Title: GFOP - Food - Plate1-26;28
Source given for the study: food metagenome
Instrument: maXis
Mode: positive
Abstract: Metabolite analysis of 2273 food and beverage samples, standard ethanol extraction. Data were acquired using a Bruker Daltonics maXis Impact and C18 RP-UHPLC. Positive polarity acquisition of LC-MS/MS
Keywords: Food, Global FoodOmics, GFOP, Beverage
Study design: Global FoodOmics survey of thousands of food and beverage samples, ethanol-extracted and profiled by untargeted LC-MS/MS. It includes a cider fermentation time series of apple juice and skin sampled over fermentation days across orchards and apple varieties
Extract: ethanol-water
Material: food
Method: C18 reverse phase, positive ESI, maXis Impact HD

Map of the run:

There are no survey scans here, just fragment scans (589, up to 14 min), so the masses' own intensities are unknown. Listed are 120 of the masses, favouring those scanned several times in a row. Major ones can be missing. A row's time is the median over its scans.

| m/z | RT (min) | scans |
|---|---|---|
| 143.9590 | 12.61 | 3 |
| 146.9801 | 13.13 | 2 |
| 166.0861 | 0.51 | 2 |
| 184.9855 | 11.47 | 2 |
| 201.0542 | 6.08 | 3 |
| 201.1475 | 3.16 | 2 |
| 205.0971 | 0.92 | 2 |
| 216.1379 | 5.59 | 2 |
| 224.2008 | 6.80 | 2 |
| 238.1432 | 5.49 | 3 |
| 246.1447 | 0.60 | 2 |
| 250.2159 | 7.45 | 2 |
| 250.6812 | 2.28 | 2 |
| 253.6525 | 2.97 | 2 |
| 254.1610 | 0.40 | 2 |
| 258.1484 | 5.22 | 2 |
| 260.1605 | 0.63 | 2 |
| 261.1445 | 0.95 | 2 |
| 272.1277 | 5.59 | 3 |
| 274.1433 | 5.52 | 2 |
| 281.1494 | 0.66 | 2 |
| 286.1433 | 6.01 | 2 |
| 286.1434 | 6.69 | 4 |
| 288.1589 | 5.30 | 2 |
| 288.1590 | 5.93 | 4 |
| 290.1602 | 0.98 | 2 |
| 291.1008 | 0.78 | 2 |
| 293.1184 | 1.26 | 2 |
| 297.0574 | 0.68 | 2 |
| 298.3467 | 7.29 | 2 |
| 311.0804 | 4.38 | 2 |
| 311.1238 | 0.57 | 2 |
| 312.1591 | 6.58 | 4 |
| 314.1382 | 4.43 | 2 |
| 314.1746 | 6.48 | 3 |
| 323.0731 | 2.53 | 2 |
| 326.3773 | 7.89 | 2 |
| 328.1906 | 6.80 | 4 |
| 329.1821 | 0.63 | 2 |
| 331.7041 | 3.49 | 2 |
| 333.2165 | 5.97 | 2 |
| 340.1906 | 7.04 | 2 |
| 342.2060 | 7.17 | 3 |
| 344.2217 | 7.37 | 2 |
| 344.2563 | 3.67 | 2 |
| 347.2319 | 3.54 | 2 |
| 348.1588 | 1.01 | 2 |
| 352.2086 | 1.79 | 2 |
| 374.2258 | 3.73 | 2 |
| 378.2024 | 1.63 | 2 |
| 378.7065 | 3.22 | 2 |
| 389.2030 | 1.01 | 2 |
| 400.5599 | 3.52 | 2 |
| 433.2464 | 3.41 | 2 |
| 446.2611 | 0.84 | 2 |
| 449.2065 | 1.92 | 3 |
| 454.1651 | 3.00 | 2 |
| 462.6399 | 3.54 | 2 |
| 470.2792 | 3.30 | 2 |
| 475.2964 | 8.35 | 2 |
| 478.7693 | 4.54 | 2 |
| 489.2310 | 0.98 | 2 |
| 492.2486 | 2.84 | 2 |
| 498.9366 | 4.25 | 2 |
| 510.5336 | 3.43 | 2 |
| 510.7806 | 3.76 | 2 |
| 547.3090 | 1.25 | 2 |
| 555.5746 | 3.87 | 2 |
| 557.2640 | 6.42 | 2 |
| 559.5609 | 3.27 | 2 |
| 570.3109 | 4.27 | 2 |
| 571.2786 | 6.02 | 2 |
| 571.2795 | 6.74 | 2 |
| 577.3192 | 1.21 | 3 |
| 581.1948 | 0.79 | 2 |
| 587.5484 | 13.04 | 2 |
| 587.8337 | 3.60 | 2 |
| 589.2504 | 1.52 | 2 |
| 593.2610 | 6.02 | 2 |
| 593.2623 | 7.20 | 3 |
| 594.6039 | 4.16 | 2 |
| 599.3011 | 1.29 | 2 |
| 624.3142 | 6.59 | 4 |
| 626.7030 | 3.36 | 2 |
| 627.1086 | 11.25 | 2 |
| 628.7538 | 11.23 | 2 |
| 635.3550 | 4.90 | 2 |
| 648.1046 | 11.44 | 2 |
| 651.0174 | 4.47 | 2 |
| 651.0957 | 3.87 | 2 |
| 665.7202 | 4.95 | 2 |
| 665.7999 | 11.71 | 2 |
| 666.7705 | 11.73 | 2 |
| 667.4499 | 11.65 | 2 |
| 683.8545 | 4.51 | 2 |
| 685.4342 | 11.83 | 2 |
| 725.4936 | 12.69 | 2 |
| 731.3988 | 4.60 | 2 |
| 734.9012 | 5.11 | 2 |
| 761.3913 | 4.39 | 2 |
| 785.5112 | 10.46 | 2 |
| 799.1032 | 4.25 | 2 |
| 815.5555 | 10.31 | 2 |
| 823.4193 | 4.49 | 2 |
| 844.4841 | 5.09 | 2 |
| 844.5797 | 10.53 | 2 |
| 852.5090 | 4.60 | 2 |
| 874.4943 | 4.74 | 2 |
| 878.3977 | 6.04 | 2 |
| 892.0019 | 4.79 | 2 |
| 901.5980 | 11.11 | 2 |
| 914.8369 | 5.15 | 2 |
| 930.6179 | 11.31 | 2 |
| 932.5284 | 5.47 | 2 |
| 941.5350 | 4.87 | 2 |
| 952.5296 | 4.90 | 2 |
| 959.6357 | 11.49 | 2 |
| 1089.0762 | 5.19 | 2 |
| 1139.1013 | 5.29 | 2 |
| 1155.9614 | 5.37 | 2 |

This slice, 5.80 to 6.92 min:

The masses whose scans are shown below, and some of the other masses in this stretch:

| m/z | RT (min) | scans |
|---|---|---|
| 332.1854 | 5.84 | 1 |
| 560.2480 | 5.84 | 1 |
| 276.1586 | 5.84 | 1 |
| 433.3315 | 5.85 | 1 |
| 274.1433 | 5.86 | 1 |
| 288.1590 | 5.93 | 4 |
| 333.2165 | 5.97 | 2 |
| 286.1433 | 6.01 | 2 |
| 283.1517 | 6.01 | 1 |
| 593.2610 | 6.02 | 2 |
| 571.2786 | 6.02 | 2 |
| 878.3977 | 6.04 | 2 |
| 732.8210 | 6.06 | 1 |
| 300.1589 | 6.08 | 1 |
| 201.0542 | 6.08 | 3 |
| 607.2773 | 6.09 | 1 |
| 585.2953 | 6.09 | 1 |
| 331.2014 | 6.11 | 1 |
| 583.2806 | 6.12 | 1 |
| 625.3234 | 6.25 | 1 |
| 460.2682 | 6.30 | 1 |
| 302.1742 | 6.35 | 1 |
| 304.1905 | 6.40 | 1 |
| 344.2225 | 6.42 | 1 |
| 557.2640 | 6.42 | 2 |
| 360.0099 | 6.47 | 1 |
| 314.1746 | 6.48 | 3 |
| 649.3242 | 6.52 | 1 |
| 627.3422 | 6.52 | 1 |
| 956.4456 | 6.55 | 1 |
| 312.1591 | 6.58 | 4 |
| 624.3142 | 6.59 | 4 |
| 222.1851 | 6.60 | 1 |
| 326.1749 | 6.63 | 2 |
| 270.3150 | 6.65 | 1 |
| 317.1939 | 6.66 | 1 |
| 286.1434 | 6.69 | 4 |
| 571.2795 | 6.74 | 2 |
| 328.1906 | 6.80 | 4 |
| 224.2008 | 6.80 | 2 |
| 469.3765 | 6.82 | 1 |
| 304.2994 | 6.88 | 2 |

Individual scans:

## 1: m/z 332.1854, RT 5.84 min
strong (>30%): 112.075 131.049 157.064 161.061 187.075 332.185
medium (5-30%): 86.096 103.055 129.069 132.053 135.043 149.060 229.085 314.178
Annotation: Composition C19H26NO4+; not identified further. Class: Benzodioxoles.
Peak formulas, by exact mass:
  86.096 C5H12N+
  112.075 C6H10NO+
  129.069 C10H9+
  131.049 C9H7O+
  135.043 C8H7O2+
  149.060 C9H9O2+
  157.064 C11H9O+
  187.075 C12H11O2+
  229.085 C14H13O3+
  332.185 precursor

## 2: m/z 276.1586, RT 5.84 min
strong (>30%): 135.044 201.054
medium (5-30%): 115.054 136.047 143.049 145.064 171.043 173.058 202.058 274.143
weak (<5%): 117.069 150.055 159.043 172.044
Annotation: Composition C16H22NO3+; not identified further. Class: Benzodioxoles.
Peak formulas, by exact mass:
  115.054 C9H7+
  135.044 C8H7O2+
  143.049 C10H7O+
  145.064 C10H9O+
  150.055 C8H8NO2+
  159.043 C10H7O2+

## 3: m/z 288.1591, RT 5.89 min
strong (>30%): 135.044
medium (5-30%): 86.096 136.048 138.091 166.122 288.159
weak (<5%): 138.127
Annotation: [M+H]+ of C17H21NO3, probably Piperanine, O=C(C=CCCc1ccc2c(c1)OCO2)N1CCCCC1. Class: Benzodioxoles.
Peak formulas, by exact mass:
  86.096 C5H12N+ (*N1CCCCC1)
  135.044 C8H7O2+ methylenedioxybenzyl or methoxybenzoyl
  138.091 C8H12NO+ (*C=CC(=O)N1CCCCC1)
  138.127 C9H16N+
  166.122 C10H16NO+ (*CCC=CC(=O)N1CCCCC1)
  288.159 precursor
Candidates for C17H21NO3 [M+H]+, with the chance of each:
  Piperanine, O=C(C=CCCc1ccc2c(c1)OCO2)N1CCCCC1 (83%)
  other (17%)

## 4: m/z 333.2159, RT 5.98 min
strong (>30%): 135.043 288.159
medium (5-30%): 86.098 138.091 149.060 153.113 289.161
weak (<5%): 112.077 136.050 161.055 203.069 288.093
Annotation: Losses from the precursor: C2H7N to 288.159. By mass alone: 153.113 C7H13N4+.

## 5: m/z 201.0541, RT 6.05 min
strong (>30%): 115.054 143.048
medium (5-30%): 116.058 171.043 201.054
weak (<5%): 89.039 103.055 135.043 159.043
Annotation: Composition C12H9O3+; not identified further. Class: Benzodioxoles.
Peak formulas, by exact mass:
  115.054 C9H7+
  143.048 C10H7O+
  171.043 C11H7O2+
  201.054 precursor

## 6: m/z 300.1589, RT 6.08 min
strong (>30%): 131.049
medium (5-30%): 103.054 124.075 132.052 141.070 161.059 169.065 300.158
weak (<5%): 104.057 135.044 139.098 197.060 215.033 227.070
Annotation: Composition C18H22NO3+; not identified further. Class: Benzodioxoles.
Peak formulas, by exact mass:
  103.054 C8H7+
  124.075 C7H10NO+
  131.049 C9H7O+
  141.070 C11H9+
  161.059 C10H9O2+
  169.065 C12H9O+
  227.070 C14H11O3+
  300.158 precursor

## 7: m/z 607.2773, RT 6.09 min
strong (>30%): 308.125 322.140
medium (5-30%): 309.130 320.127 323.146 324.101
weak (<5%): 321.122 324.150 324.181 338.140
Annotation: Ion C35H40N2NaO6+, likely [M+Na]+ of C35H40N2O6; structure open. Class: Benzodioxoles. Another ion of the same compound would help confirm this.
Peak formulas, by exact mass:
  308.125 C17H19NNaO3+
  320.127 C20H18NO3+
  322.140 C18H21NNaO3+
  324.101 C22H14NO2+

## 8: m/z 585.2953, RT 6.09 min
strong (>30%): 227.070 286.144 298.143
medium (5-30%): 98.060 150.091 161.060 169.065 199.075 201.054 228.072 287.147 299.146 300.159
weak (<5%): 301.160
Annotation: Appears at about the same time as scan 7, and together they fit one molecule, C35H40N2O6, as [M+Na]+ there and [M+H]+ here. The ion is then C35H41N2O6+.
Peak formulas, by exact mass:
  98.060 C5H8NO+
  150.091 C9H12NO+
  161.060 C10H9O2+
  169.065 C12H9O+
  199.075 C13H11O2+
  201.054 C12H9O3+
  227.070 C14H11O3+
  286.144 C17H20NO3+
  298.143 C18H20NO3+
  300.159 C18H22NO3+

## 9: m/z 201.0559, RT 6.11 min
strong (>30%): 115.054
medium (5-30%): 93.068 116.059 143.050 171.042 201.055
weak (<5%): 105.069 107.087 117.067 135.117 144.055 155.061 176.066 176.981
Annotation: Losses from the precursor: C3H2O3 to 115.054. By mass alone: 115.054 C9H7+.

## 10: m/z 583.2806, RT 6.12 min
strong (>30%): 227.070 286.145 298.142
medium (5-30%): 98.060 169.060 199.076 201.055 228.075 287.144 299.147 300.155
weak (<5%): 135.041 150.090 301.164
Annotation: Ion C35H39N2O6+, likely [M+H]+ of C35H38N2O6; structure open.
Peak formulas, by exact mass:
  98.060 C5H8NO+
  169.060 C7H9N2O3+
  199.076 C13H11O2+
  201.055 C12H9O3+
  227.070 C14H11O3+
  286.145 C20H18N2+•
  298.142 C18H20NO3+
  301.164 C15H25O6+
Candidates for C35H38N2O6 [M+H]+, with the chance of each:
  O=C(C=CC1C(c2ccc3c(c2)OCO3)C(C=CC=CC(=O)N2CCCC2)C1c1ccc2c(c1)OCO2)N1CCCCC1 (in silico) (19%)
  other (81%)

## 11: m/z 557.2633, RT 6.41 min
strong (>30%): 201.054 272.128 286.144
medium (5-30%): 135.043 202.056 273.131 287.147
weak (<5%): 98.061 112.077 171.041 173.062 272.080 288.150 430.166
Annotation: Composition C33H37N2O6+; not identified further. Class: Benzodioxoles.
Peak formulas, by exact mass:
  135.043 C8H7O2+
  201.054 C12H9O3+
  272.128 C16H18NO3+
  286.144 C17H20NO3+

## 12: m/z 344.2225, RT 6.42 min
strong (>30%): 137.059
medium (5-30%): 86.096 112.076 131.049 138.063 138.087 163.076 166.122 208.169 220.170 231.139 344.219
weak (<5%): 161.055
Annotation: Ion C21H30NO3+, likely [M+H]+ of C21H29NO3; structure open. Class: Phenols.
Peak formulas, by exact mass:
  86.096 C5H12N+
  112.076 C6H10NO+
  131.049 C9H7O+
  137.059 C8H9O2+
  166.122 C10H16NO+
  208.169 C13H22NO+
  220.170 C14H22NO+
  231.139 C15H19O2+
  344.219 precursor
Candidates for C21H29NO3 [M+H]+, with the chance of each:
  COc1cc(C=CCCCCC=CC(=O)N2CCCCC2)ccc1O (in silico) (18%)
  other (82%)

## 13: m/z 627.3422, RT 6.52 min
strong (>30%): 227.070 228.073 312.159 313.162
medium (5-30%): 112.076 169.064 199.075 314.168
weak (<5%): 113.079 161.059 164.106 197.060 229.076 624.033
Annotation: Composition C38H47N2O6+; not identified further. This scan alone may not settle the call.
Peak formulas, by exact mass:
  112.076 C6H10NO+
  169.064 C12H9O+
  197.060 C13H9O2+
  199.075 C13H11O2+
  227.070 C14H11O3+
  228.073 C9H12N2O5+•
  312.159 C19H22NO3+

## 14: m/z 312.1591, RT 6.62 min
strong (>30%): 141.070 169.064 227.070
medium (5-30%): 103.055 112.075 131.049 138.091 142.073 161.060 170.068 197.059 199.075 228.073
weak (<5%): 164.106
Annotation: Composition C19H22NO3+; not identified further. Class: Benzodioxoles.
Peak formulas, by exact mass:
  103.055 C8H7+
  112.075 C6H10NO+
  131.049 C9H7O+
  138.091 C8H12NO+
  141.070 C11H9+
  161.060 C10H9O2+
  164.106 C10H14NO+
  169.064 C12H9O+
  197.059 C13H9O2+
  199.075 C13H11O2+
  227.070 C14H11O3+

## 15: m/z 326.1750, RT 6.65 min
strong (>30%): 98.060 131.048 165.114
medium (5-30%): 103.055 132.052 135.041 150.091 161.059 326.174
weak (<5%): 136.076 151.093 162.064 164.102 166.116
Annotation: Composition C20H24NO3+; not identified further.
Peak formulas, by exact mass:
  98.060 C5H8NO+
  131.048 C9H7O+
  136.076 C8H10NO+
  150.091 C9H12NO+
  161.059 C10H9O2+
  165.114 C10H15NO+•
  326.174 precursor

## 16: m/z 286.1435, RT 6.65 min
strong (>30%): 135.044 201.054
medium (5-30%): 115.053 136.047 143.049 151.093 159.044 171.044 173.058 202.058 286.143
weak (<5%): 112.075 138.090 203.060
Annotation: [M+H]+ of Piperine (C17H19NO3); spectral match. O=C(C=CC=Cc1ccc2c(c1)OCO2)N1CCCCC1. Compound class: Alkaloids and derivatives.
Peak formulas, by exact mass:
  112.075 C6H10NO+ (*C(=O)N1CCCCC1)
  135.044 C8H7O2+
  143.049 C10H7O+
  159.044 C10H7O2+
  171.044 C11H7O2+
  201.054 C12H9O3+ (*C(=O)C=CC=Cc1ccc2c(c1)OCO2)
  286.143 precursor

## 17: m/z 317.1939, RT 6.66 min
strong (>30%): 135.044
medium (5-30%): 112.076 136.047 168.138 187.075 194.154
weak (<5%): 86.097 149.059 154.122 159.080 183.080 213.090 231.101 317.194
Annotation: By mass alone: 168.138 C10H18NO+, 112.076 C6H10NO+.

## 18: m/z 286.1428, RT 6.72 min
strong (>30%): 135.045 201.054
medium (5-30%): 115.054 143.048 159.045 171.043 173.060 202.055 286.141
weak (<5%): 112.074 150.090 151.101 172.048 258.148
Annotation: Piperine, C17H19NO3, [M+H]+, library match (level 2). SMILES O=C(C=CC=Cc1ccc2c(c1)OCO2)N1CCCCC1. Class: Alkaloids and derivatives.
Peak formulas, by exact mass:
  115.054 C9H7+
  135.045 C8H7O2+
  143.048 C10H7O+
  171.043 C11H7O2+
  173.060 C11H9O2+ (*C=CC=Cc1ccc2c(c1)OCO2)
  201.054 C12H9O3+ (*C(=O)C=CC=Cc1ccc2c(c1)OCO2)
  286.141 precursor

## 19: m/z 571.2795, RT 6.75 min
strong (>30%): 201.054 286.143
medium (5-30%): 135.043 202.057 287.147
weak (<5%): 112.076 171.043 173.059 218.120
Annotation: Appears at about the same time as scan 16, and together they fit one molecule, C17H19NO3, as [M+H]+ there and [2M+H]+ here. So this ion is probably C34H39N2O6+.
Peak formulas, by exact mass:
  112.076 C6H10NO+
  135.043 C8H7O2+
  201.054 C12H9O3+
  286.143 C17H20NO3+

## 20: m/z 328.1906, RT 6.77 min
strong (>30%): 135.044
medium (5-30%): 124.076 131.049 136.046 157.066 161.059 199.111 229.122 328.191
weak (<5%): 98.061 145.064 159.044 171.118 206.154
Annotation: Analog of piperettine (O=C(CCCCC=Cc1ccc2c(c1)OCO2)N1CCCCC1); mass difference +12.0000, +C. That gives C20H25NO3 ([M+H]+). The scaffold is a hypothesis.
Peak formulas, by exact mass:
  124.076 C7H10NO+
  131.049 C9H7O+
  135.044 C8H7O2+
  145.064 C10H9O+
  161.059 C10H9O2+
  328.191 precursor

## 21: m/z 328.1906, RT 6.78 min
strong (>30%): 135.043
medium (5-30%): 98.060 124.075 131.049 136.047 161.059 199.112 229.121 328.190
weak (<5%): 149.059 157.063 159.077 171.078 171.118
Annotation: Composition C20H26NO3+; not identified further. Class: Benzodioxoles.
Peak formulas, by exact mass:
  98.060 C5H8NO+
  124.075 C7H10NO+
  131.049 C9H7O+
  135.043 C8H7O2+
  161.059 C10H9O2+
  199.112 C14H15O+
  229.121 C15H17O2+
  328.190 precursor

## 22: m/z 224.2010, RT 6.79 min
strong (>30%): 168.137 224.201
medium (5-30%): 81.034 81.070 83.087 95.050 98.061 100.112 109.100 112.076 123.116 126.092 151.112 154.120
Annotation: Probably FA 10:2 amide of isobutylamine, C14H25NO, as [M+H]+.
Peak formulas, by exact mass:
  81.034 C5H5O+
  81.070 C6H9+
  95.050 C6H7O+
  98.061 C5H8NO+
  100.112 C6H14N+
  109.100 C8H13+
  112.076 C6H10NO+
  123.116 C9H15+
  151.112 C10H15O+
  168.137 C10H18NO+
  224.201 precursor

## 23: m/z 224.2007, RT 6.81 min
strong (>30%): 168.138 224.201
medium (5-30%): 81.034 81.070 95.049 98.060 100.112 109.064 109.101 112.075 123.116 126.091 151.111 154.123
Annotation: Probably FA 10:2 amide of isobutylamine, C14H25NO, as [M+H]+.
Peak formulas, by exact mass:
  81.034 C5H5O+
  81.070 C6H9+
  95.049 C6H7O+
  98.060 C5H8NO+
  100.112 C6H14N+
  109.064 C7H9O+
  109.101 C8H13+
  112.075 C6H10NO+
  123.116 C9H15+
  126.091 C7H12NO+
  151.111 C10H15O+
  154.123 C9H16NO+
  168.138 C10H18NO+
  224.201 precursor

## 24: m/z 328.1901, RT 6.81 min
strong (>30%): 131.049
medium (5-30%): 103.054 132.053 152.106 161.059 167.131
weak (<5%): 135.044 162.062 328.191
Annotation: Composition C20H26NO3+; not identified further. Class: Benzodioxoles.
Peak formulas, by exact mass:
  103.054 C8H7+
  131.049 C9H7O+
  135.044 C8H7O2+
  152.106 C9H14NO+
  161.059 C10H9O2+
  328.191 precursor

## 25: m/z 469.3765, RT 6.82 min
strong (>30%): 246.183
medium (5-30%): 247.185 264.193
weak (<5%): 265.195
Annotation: Elutes with scan 22, and the two masses fit one molecule, C14H25NO, as [M+H]+ there and [2M+Na]+ here. So this ion is probably C28H50N2NaO2+.
Peak formulas, by exact mass:
  246.183 C14H25NNaO+
  264.193 C14H27NNaO2+

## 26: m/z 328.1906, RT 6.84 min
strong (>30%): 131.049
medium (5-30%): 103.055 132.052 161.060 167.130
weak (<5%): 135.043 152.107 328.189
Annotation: Composition C20H26NO3+; not identified further. Class: Benzodioxoles.
Peak formulas, by exact mass:
  103.055 C8H7+
  131.049 C9H7O+
  152.107 C9H14NO+
  161.060 C10H9O2+
  328.189 precursor

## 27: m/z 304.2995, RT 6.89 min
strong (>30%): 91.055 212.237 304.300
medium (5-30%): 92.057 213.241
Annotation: Benzododecinium, CCCCCCCCCCCC[N+](C)(C)Cc1ccccc1 or a close isomer (C21H38N, [M]+). Class: Benzene and substituted derivatives.
Peak formulas, by exact mass:
  91.055 C7H7+
  212.237 C14H30N+
  304.300 precursor

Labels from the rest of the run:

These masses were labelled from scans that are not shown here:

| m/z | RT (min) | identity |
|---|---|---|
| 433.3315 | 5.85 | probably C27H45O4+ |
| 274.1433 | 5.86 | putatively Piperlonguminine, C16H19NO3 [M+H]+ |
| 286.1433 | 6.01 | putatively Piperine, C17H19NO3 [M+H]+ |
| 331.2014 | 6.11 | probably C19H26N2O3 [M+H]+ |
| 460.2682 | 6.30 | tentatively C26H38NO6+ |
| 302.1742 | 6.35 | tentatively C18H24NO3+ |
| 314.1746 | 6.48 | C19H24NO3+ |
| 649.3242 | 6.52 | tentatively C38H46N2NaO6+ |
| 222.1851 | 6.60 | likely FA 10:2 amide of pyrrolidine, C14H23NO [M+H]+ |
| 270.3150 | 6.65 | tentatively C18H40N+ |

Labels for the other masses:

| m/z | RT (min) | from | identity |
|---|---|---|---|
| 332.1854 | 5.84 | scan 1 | C19H26NO4+ |
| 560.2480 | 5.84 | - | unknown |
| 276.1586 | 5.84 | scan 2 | C16H22NO3+ |
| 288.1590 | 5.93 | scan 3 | likely Piperanine, C17H21NO3 [M+H]+ |
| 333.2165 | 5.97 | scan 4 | unknown |
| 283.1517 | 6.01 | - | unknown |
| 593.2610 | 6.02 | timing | probably [2M+Na]+ of the molecule that gives 286.1433 (putatively Piperine) |
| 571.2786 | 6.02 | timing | probably [2M+H]+ of the molecule that gives 286.1433 (putatively Piperine) |
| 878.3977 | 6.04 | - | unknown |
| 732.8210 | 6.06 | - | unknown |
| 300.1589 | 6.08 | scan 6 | C18H22NO3+ |
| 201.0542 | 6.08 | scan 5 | C12H9O3+ |
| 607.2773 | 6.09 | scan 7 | probably C35H40N2O6 [M+Na]+ |
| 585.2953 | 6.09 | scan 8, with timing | probably [M+H]+ of the molecule that gives 607.2773 (C35H40N2O6) |
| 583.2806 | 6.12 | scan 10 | probably C35H38N2O6 [M+H]+ |
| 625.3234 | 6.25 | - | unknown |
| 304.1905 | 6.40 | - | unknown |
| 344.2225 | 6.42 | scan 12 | probably C21H29NO3 [M+H]+ |
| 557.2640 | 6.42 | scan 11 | C33H37N2O6+ |
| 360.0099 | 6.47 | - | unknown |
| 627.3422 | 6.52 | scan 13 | probably C38H47N2O6+ |
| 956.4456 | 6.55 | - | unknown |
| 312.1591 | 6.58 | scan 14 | C19H22NO3+ |
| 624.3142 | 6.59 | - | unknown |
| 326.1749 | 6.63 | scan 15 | C20H24NO3+ |
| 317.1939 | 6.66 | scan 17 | unknown |
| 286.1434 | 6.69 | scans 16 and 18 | putatively Piperine, C17H19NO3 [M+H]+ |
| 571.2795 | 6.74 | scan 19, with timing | probably [2M+H]+ of the molecule that gives 286.1434 (putatively Piperine) |
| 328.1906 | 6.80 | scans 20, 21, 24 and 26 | probably C20H25NO3 [M+H]+ |
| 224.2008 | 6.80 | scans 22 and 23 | likely FA 10:2 amide of isobutylamine, C14H25NO [M+H]+ |
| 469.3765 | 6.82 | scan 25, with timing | probably [2M+Na]+ of the molecule that gives 224.2008 (likely FA 10:2 amide of isobutylamine) |
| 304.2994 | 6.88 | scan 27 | Benzododecinium or an isomer, C21H38N [M]+, usually a lab contaminant |

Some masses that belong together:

- At 6.01 min, 3 masses probably come from one molecule, putatively Piperine (C17H19NO3): 286.1433 [M+H]+, 571.2786 [2M+H]+ and 593.2610 [2M+Na]+.
- At 6.09 min, 2 masses probably come from one molecule, C35H40N2O6: 607.2773 [M+Na]+ and 585.2953 [M+H]+.
- At 6.69 min, 2 masses probably come from one molecule, putatively Piperine (C17H19NO3): 286.1434 [M+H]+ and 571.2795 [2M+H]+.
- At 6.80 min, 2 masses probably come from one molecule, likely FA 10:2 amide of isobutylamine (C14H25NO): 224.2008 [M+H]+ and 469.3765 [2M+Na]+.